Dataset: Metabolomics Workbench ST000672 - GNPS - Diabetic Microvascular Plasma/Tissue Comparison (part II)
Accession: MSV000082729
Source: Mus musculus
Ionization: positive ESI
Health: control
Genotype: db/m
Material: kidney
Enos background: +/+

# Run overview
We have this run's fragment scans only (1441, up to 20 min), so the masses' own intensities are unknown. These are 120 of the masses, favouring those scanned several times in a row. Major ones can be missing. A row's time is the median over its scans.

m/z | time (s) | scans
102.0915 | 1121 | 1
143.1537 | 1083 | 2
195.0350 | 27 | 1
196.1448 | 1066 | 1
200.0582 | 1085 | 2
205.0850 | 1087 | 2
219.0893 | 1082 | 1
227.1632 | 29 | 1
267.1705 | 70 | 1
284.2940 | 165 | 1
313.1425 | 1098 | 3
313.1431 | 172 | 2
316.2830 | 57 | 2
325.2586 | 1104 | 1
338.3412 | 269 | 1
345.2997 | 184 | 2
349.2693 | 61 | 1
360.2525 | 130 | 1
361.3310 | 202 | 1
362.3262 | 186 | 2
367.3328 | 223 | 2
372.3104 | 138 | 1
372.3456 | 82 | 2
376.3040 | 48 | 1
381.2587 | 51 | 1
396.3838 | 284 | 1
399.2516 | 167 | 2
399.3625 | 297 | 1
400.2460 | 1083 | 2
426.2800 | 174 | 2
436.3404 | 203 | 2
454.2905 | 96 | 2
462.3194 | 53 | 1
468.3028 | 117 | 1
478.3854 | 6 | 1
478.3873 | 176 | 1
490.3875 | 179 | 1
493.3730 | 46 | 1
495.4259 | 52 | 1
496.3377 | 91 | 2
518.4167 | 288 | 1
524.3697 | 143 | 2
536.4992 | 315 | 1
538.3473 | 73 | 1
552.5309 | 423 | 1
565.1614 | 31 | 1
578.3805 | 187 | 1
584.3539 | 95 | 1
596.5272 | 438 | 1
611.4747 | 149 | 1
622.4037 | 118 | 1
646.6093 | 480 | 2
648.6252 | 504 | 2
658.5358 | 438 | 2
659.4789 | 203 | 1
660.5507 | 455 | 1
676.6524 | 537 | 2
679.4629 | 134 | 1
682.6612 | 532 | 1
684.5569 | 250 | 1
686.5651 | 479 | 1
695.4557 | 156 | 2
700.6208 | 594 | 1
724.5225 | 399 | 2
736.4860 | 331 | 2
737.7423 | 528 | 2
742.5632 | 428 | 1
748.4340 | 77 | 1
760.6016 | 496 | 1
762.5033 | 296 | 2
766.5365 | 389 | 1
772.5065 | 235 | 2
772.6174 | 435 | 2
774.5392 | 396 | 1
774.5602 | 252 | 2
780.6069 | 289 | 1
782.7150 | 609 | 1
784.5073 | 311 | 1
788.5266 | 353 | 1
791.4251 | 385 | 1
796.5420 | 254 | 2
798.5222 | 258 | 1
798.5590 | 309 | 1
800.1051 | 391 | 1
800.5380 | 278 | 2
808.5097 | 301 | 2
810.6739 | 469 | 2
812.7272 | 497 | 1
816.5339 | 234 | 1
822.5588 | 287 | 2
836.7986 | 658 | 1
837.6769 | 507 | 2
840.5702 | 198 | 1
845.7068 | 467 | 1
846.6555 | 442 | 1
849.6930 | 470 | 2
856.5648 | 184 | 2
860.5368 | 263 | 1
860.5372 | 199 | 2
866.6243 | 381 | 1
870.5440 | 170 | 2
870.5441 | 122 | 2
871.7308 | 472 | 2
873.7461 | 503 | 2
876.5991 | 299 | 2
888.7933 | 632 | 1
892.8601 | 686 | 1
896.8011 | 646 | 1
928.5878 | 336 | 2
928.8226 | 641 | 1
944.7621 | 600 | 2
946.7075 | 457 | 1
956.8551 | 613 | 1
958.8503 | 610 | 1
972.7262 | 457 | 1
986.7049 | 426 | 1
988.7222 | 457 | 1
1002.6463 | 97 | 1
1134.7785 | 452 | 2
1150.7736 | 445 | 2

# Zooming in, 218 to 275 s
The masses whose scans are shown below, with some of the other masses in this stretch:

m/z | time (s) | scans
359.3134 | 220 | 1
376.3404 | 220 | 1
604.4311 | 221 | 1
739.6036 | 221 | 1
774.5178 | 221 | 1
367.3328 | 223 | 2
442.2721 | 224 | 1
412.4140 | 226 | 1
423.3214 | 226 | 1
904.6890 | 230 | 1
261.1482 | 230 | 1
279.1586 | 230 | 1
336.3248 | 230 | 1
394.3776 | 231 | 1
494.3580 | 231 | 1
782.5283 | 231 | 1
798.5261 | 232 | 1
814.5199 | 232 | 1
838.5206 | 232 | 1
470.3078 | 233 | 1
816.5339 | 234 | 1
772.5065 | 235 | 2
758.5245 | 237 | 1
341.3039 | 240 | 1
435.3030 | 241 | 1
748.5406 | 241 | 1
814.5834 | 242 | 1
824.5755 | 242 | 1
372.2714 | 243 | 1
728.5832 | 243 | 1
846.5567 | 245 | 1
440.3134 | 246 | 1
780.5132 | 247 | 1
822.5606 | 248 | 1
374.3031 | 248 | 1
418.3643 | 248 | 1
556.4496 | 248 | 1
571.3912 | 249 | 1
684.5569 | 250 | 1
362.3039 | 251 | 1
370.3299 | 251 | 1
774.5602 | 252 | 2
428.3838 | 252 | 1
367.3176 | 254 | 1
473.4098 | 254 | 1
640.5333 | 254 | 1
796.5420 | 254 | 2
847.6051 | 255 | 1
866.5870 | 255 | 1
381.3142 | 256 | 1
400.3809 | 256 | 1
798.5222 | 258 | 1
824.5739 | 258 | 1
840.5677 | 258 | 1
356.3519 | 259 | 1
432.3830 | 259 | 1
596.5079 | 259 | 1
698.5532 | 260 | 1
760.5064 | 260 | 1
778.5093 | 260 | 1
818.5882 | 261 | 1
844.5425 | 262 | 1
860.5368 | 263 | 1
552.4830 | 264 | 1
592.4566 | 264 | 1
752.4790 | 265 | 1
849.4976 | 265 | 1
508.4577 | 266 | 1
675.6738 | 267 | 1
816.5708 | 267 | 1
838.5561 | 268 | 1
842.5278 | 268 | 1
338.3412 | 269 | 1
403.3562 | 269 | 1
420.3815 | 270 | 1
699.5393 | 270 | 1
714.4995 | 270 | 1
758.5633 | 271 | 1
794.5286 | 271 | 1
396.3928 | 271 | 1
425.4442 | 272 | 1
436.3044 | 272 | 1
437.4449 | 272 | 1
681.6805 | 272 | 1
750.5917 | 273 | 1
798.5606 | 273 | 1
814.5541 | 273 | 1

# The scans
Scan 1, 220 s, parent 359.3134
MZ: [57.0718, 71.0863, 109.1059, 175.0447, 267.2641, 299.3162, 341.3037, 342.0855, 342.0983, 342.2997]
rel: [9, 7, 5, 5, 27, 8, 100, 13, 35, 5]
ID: A weak lead: MG 18:0, C21H42O4, [M+H]+. A better scan would help confirm this.
Annotated peaks: 71.0863: C5H11+; 341.3037: C21H41O3+ loss of H2O

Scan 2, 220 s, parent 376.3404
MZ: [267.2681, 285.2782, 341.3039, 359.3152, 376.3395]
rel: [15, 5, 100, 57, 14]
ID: Appears at about the same time as scan 1, and together they fit one molecule, C21H42O4, as [M+H]+ there and [M+NH4]+ here. The ion is then C21H46NO4+.
Annotated peaks: 267.2681: C18H35O+; 285.2782: C18H37O2+ loss of C3H9NO2; 341.3039: C21H41O3+ loss of H2O + NH3; 359.3152: C21H43O4+ loss of NH3; 376.3395: C21H46NO4+ (precursor)

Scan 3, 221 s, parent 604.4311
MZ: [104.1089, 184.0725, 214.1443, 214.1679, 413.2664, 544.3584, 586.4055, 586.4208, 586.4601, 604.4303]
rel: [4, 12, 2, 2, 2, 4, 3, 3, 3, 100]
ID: Probably LPC 24:2, C32H62NO7P, as [M+H]+.
Annotated peaks: 214.1443: C11H20NO3+; 413.2664: C19H42O7P+ loss of C13H21N; 586.4208: C32H61NO6P+ loss of H2O; 604.4303: C32H63NO7P+ (precursor)

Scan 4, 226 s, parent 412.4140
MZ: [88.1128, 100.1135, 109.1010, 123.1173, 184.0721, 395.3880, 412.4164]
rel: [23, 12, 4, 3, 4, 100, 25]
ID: Composition C26H54NO2+; not identified further. Likely class: Fatty Acyls.
Annotated peaks: 395.3880: C26H51O2+ loss of NH3; 412.4164: C26H54NO2+ (precursor)

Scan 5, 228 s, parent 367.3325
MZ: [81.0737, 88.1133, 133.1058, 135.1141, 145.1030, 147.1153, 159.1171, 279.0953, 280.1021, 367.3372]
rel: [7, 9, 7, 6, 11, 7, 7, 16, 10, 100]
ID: Best ion formula, uncertain: C27H43+.

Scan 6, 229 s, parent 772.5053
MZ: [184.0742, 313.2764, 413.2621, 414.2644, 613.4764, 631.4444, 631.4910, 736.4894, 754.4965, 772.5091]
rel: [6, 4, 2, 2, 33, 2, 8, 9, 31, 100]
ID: Mass differences fit H2O to 754.4965, 2 H2O to 736.4894, C2H8NO4P to 631.4910.

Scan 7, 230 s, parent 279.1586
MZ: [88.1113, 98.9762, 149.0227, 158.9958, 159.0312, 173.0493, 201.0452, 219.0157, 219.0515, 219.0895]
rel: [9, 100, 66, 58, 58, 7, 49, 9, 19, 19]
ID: Best ion formula, uncertain: C16H23O4+. Possibly formed in the source. Much of the strong signal is not assigned to this ion.

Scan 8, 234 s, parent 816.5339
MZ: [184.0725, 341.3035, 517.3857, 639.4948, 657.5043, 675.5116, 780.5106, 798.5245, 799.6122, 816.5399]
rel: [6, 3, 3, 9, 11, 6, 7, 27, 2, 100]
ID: Best ion formula, uncertain: C43H79NO11P+.
Annotated peaks: 341.3035: C21H41O3+; 517.3857: C32H53O5+; 675.5116: C41H72O5P+ loss of C2H7NO6; 780.5106: C43H75NO9P+ loss of 2 H2O; 798.5245: C43H77NO10P+ loss of H2O; 816.5399: C43H79NO11P+ (precursor)

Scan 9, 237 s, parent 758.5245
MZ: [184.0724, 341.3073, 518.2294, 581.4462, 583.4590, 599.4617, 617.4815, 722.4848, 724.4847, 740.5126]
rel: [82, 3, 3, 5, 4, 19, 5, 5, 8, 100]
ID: Candidate ion formulas, none certain: C43H72N3O8+, score 0.24.

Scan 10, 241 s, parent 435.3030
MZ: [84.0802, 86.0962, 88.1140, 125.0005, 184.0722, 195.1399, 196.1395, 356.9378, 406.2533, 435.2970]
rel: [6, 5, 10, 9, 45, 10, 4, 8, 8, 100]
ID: Low-mass fragments fit 86.0962 C5H12N+, 84.0802 C5H10N+.

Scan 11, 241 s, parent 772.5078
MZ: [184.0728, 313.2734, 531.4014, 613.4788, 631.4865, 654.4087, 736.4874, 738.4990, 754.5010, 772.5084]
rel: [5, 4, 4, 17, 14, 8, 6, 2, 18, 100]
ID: Mass differences fit H2O to 754.5010, 2 H2O to 736.4874.

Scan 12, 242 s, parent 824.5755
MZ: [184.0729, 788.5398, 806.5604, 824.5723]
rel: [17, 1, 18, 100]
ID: Likely formula C46H82NO9P ([M+H]+, ion C46H83NO9P+).
Annotated peaks: 806.5604: C46H81NO8P+ loss of H2O; 824.5723: C46H83NO9P+ (precursor)

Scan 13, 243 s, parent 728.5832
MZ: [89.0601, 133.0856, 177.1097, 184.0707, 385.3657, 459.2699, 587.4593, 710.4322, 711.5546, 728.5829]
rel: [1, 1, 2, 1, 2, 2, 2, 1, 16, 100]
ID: Likely formula C38H78O11 ([M+NH4]+, ion C38H82NO11+).
Annotated peaks: 385.3657: C24H49O3+; 711.5546: C38H79O11+ loss of NH3; 728.5829: C38H82NO11+ (precursor)
Candidates for C38H78O11 [M+NH4]+, with the chance of each: CCCCCCCCCCCCCCCCCCOCCOCCOCCOCCOCCOCCOCCOCCOCCOCCO, p=0.48; not listed, p=0.52

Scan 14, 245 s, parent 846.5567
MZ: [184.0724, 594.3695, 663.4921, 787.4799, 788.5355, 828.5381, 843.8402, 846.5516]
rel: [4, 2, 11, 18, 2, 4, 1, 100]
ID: Comes out with scan 12, and the two masses fit one molecule, C46H82NO9P, as [M+H]+ there and [M+Na]+ here. Probably PC 38:5;O, C46H82NO9P, as [M+Na]+.
Annotated peaks: 594.3695: C27H58NNaO9P+; 787.4799: C43H73NaO9P+ loss of C3H9N; 846.5516: C46H82NNaO9P+ (precursor)

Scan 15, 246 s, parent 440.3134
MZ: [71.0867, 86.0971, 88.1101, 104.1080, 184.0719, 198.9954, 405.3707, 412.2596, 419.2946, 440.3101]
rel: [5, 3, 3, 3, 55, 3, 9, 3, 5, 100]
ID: Low-mass fragments fit 104.1080 C5H14NO+, 86.0971 C5H12N+, 71.0867 C5H11+.

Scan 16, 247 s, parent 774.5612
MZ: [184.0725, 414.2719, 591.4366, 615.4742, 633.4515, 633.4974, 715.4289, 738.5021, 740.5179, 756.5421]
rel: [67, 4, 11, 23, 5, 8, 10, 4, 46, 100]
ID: Best ion formula, uncertain: C42H81NO9P+. A better scan would help confirm this.
Annotated peaks: 591.4366: C32H64O7P+ loss of C10H17NO2; 615.4742: C35H68O6P+ loss of C7H13NO3; 633.4515: C34H66O8P+ loss of C8H15NO; 740.5179: C41H75NO8P+

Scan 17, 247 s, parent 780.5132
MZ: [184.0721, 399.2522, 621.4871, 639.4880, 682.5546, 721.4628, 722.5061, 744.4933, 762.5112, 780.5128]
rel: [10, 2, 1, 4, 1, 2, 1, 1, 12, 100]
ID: Best ion formula, uncertain: C43H75NO9P+.
Annotated peaks: 722.5061: C41H73NO7P+ loss of C2H2O2; 744.4933: C43H71NO7P+ loss of 2 H2O; 762.5112: C43H73NO8P+ loss of H2O; 780.5128: C43H75NO9P+ (precursor)

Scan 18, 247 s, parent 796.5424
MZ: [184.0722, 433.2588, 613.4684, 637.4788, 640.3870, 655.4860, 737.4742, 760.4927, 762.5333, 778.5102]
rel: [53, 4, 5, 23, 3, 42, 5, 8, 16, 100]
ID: Best ion formula, uncertain: C44H79NO9P+.
Annotated peaks: 737.4742: C41H70O9P+ loss of C3H9N

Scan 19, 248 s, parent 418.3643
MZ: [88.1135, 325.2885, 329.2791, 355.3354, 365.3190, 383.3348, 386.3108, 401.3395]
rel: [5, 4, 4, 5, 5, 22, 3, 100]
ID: Tentatively 7-Oxocholesterol, CC(C)CCCC(C)C1CCC2C3C(=O)C=C4CC(O)CCC4(C)C3CCC12C (C27H44O2, [M+NH4]+).
Annotated peaks: 355.3354: C26H43+ loss of CH5NO2; 365.3190: C27H41+ loss of 2 H2O + NH3; 401.3395: C27H45O2+ loss of NH3
Candidates for C27H44O2 [M+NH4]+, with the chance of each: 7-Oxocholesterol, CC(C)CCCC(C)C1CCC2C3C(=O)C=C4CC(O)CCC4(C)C3CCC12C, p=0.52; CC(C)CCCC(C)C1CCC2C3CC(O)C4=CC(=O)CCC4(C)C3CCC12C, p=0.11; CC(C)CCCC(C)C1CCC2C3CCC45OC4C(=O)CCC5(C)C3CCC12C, p=0.06; CC(C)CCCC(C)C1CCC2C3CC(O)=C4CC5OC5CC4(C)C3CCC12C, p=0.03; not listed, p=0.28

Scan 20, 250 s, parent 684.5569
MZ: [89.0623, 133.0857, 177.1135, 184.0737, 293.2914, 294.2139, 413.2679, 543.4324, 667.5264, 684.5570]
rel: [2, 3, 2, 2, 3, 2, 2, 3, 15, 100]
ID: Best ion formula, uncertain: C36H78NO10+. A better scan would help confirm this.

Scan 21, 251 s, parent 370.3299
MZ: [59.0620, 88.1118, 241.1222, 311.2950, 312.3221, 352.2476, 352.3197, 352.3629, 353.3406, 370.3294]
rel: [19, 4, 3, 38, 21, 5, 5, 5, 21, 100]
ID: Best ion formula, uncertain: C22H44NO3+.

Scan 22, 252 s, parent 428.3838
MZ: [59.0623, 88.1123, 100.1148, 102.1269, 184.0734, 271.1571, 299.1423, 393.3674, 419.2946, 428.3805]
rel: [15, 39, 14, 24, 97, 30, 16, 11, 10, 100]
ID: Low-mass fragments fit 102.1269 C6H16N+, 88.1123 C5H14N+.

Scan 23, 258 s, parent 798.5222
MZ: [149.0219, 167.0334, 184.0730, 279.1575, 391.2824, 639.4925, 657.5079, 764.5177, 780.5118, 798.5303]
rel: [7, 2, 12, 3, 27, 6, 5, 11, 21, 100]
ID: Mass differences fit H2O to 780.5118, C2H8NO4P to 657.5079.

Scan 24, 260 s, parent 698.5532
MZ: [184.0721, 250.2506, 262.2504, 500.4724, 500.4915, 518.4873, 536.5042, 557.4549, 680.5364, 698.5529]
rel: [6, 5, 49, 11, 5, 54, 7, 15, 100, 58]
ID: Composition C40H76NO8+; not identified further.

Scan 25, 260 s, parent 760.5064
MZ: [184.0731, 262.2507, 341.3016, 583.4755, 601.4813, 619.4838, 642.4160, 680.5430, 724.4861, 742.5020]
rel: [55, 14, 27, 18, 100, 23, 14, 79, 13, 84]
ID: Mass differences fit H2O to 742.5020, 2 H2O to 724.4861, HPO3 to 680.5430.

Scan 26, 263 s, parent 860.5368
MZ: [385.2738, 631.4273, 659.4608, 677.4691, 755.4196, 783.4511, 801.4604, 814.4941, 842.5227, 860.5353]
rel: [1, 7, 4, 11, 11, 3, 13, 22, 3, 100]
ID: Composition C48H79NO10P+; not identified further. Likely class: Glycerophospholipids. A better scan would help confirm this.
Annotated peaks: 783.4511: C45H68O9P+; 814.4941: C46H73NO9P+ loss of C2H6O; 860.5353: C48H79NO10P+ (precursor)

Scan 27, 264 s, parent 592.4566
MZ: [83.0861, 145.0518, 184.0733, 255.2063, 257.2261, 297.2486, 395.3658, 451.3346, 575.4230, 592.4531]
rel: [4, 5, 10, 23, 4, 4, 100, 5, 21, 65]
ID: Best ion formula, uncertain: C35H62NO6+.
Annotated peaks: 83.0861: C6H11+; 257.2261: C19H29+; 395.3658: C29H47+ loss of C6H15NO6; 592.4531: C35H62NO6+ (precursor)
Candidates for C35H58O6 [M+NH4]+, with the chance of each: Stigmasterol glucoside, CCC(C=CC(C)C1CCC2C3CC=C4CC(OC5OC(CO)C(O)C(O)C5O)CCC4(C)C3CCC12C)C(C)C, p=0.11; alpha-Spinasterol glucoside, CCC(C=CC(C)C1CCC2C3=CCC4CC(OC5OC(CO)C(O)C(O)C5O)CCC4(C)C3CCC21C)C(C)C, p=0.06; not listed, p=0.83

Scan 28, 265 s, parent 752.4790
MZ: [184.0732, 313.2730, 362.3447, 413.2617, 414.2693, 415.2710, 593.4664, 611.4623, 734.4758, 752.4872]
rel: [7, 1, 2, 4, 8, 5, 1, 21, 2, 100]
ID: Best ion formula, uncertain: C41H71NO9P+.

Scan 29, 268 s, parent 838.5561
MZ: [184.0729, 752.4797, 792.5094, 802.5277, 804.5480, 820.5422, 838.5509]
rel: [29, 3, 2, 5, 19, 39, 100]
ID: A weak lead: PC 38:6;O2, C46H80NO10P, [M+H]+.
Annotated peaks: 752.4797: C41H71NO9P+ loss of C5H10O; 792.5094: C44H75NO9P+ loss of C2H6O; 820.5422: C46H79NO9P+ loss of H2O; 838.5509: C46H81NO10P+ (precursor)

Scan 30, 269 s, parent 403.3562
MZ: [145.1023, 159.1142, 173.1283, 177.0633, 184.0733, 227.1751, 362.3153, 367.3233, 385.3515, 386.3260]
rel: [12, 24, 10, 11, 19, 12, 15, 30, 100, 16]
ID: Composition C27H47O2+; not identified further. A better scan would help confirm this.

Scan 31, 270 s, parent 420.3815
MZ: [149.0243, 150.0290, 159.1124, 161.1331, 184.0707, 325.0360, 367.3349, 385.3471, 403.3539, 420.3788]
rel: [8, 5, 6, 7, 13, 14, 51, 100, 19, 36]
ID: Tentatively CC(C)CCCC(C)C1CCC2C3CC4OC45CC(O)CCC5(C)C3CCC12C or a related isomer (C27H46O2, [M+NH4]+).
Annotated peaks: 161.1331: C12H17+; 367.3349: C27H43+ loss of 2 H2O + NH3; 385.3471: C27H45O+ loss of H2O + NH3; 403.3539: C27H47O2+ loss of NH3; 420.3788: C27H50NO2+ (precursor)

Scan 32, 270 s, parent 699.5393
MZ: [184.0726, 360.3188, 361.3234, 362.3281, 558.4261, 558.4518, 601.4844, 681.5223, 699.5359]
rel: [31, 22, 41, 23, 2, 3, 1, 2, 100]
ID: sphingomyelin; SM 34:3;O2; C39H75N2O6P; [M+H]+. Only the total of carbons and double bonds is known.

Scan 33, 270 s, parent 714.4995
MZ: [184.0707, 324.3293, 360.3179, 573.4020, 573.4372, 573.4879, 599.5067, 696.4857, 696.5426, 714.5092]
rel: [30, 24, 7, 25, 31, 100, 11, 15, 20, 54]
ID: Best ion formula, uncertain: C39H73NO8P+.

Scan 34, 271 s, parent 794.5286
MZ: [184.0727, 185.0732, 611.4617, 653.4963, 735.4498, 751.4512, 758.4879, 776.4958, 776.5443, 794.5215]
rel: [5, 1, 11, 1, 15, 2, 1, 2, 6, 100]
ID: Probably PC 34:3;O, C42H78NO9P, as [M+Na]+.
Annotated peaks: 735.4498: C39H69NaO9P+ loss of C3H9N; 794.5215: C42H78NNaO9P+ (precursor)

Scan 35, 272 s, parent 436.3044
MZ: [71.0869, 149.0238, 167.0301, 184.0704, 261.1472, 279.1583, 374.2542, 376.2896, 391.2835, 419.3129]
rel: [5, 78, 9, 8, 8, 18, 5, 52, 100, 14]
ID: Mass differences fit CH3NO to 391.2835. Low-mass fragments fit 71.0869 C5H11+.

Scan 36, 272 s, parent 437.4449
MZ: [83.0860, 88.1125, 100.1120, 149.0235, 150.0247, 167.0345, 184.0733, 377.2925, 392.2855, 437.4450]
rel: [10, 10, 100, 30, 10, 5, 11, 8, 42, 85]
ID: Likely formula C28H56N2O ([M+H]+, ion C28H57N2O+).
Annotated peaks: 83.0860: C6H11+; 88.1125: C5H14N+; 100.1120: C6H14N+; 437.4450: C28H57N2O+ (precursor)

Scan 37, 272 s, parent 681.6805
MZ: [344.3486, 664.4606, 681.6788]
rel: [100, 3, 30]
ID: Candidate ion formulas, none certain: C43H89N2O3+, score 0.62. The first would be C43H88N2O3 as [M+H]+.

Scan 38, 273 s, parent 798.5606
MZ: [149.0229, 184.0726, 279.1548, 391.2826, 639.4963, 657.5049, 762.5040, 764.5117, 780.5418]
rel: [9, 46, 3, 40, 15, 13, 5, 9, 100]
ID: Best ion formula, uncertain: C44H81NO9P+. A better scan would help confirm this.
Annotated peaks: 149.0229: C8H5O3+; 391.2826: C24H39O4+

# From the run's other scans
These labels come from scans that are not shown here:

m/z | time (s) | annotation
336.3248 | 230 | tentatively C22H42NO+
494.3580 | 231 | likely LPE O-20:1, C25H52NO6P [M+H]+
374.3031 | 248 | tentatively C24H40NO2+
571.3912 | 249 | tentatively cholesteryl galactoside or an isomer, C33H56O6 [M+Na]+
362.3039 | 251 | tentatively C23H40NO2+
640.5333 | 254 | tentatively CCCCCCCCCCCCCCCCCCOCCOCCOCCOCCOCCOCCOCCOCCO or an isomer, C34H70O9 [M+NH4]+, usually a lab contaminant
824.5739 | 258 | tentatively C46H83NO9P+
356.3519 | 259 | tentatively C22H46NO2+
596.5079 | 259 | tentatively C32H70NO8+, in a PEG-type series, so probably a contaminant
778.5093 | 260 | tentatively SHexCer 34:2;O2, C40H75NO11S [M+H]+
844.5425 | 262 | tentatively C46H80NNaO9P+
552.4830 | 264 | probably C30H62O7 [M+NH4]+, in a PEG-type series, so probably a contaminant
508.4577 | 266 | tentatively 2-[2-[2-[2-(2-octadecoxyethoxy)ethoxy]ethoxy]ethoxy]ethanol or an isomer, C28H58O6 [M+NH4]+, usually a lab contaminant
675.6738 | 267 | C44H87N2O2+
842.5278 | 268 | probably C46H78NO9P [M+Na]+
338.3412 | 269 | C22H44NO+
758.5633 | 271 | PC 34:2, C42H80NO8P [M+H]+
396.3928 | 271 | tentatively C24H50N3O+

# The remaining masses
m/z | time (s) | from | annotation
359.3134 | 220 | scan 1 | tentatively MG 18:0, C21H42O4 [M+H]+
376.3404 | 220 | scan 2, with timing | probably [M+NH4]+ of the molecule that gives 359.3134 (tentatively MG 18:0)
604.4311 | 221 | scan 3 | likely LPC 24:2, C32H62NO7P [M+H]+
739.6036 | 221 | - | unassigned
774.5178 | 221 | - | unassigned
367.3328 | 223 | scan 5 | tentatively C27H43+
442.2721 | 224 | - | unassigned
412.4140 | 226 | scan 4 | C26H54NO2+
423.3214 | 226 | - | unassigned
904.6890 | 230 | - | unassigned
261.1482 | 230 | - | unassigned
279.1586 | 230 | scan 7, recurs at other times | tentatively C16H23O4+ (the spectrum may be mixed) (perhaps background, or a peak's tail)
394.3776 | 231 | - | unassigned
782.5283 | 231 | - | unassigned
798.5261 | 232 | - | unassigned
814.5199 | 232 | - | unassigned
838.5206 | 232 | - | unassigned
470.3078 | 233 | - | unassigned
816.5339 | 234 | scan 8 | tentatively C43H79NO11P+
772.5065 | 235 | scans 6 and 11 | unassigned
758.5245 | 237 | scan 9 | unassigned
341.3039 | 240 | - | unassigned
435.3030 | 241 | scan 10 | unassigned
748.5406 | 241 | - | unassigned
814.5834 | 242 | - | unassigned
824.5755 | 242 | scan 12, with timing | probably [M+H]+ of the molecule that gives 846.5567 (likely PC 38:5;O)
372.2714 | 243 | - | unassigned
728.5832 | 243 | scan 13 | probably C38H78O11 [M+NH4]+, in a PEG-type series, so probably a contaminant
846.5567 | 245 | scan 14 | likely PC 38:5;O, C46H82NO9P [M+Na]+
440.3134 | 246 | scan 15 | unassigned
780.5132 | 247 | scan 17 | tentatively C43H75NO9P+
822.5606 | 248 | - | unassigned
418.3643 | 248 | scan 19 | tentatively 7-Oxocholesterol, C27H44O2 [M+NH4]+
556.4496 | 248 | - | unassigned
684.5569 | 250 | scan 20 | tentatively C36H78NO10+, in a PEG-type series, so probably a contaminant
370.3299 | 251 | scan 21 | tentatively C22H44NO3+
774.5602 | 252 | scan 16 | tentatively C42H81NO9P+
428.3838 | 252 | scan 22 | unassigned
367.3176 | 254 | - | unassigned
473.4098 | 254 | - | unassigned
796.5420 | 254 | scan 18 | tentatively C44H79NO9P+
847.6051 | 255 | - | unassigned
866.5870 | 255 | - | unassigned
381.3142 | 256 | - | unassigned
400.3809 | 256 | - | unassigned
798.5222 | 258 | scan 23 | unassigned
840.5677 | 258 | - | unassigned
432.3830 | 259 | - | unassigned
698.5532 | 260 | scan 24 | probably C40H76NO8+
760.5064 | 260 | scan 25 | unassigned
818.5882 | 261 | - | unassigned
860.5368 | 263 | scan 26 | probably C48H79NO10P+
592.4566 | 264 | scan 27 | tentatively C35H62NO6+
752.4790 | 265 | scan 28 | tentatively C41H71NO9P+
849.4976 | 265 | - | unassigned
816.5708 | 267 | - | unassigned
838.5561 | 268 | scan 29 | tentatively PC 38:6;O2, C46H80NO10P [M+H]+
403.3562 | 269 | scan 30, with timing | probably [M+H]+ of the molecule that gives 420.3815 (C27H46O2)
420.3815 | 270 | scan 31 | tentatively CC(C)CCCC(C)C1CCC2C3CC4OC45CC(O)CCC5(C)C3CCC12C or an isomer, C27H46O2 [M+NH4]+
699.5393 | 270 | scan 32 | SM 34:3;O2, C39H75N2O6P [M+H]+
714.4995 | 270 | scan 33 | tentatively C39H73NO8P+
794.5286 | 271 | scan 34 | likely PC 34:3;O, C42H78NO9P [M+Na]+
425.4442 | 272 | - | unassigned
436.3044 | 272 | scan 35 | unassigned
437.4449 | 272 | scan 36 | probably C28H56N2O [M+H]+
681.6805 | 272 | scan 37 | unassigned
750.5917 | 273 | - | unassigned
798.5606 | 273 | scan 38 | tentatively C44H81NO9P+
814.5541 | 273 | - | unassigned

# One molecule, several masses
- At 220 s, 2 masses probably come from one molecule, tentatively MG 18:0 (C21H42O4): 359.3134 [M+H]+ and 376.3404 [M+NH4]+.
- At 245 s, 2 masses probably come from one molecule, likely PC 38:5;O (C46H82NO9P): 846.5567 [M+Na]+ and 824.5755 [M+H]+.
- At 270 s, 2 masses probably come from one molecule, tentatively CC(C)CCCC(C)C1CCC2C3CC4OC45CC(O)CCC5(C)C3CCC12C or an isomer (C27H46O2): 420.3815 [M+NH4]+ and 403.3562 [M+H]+.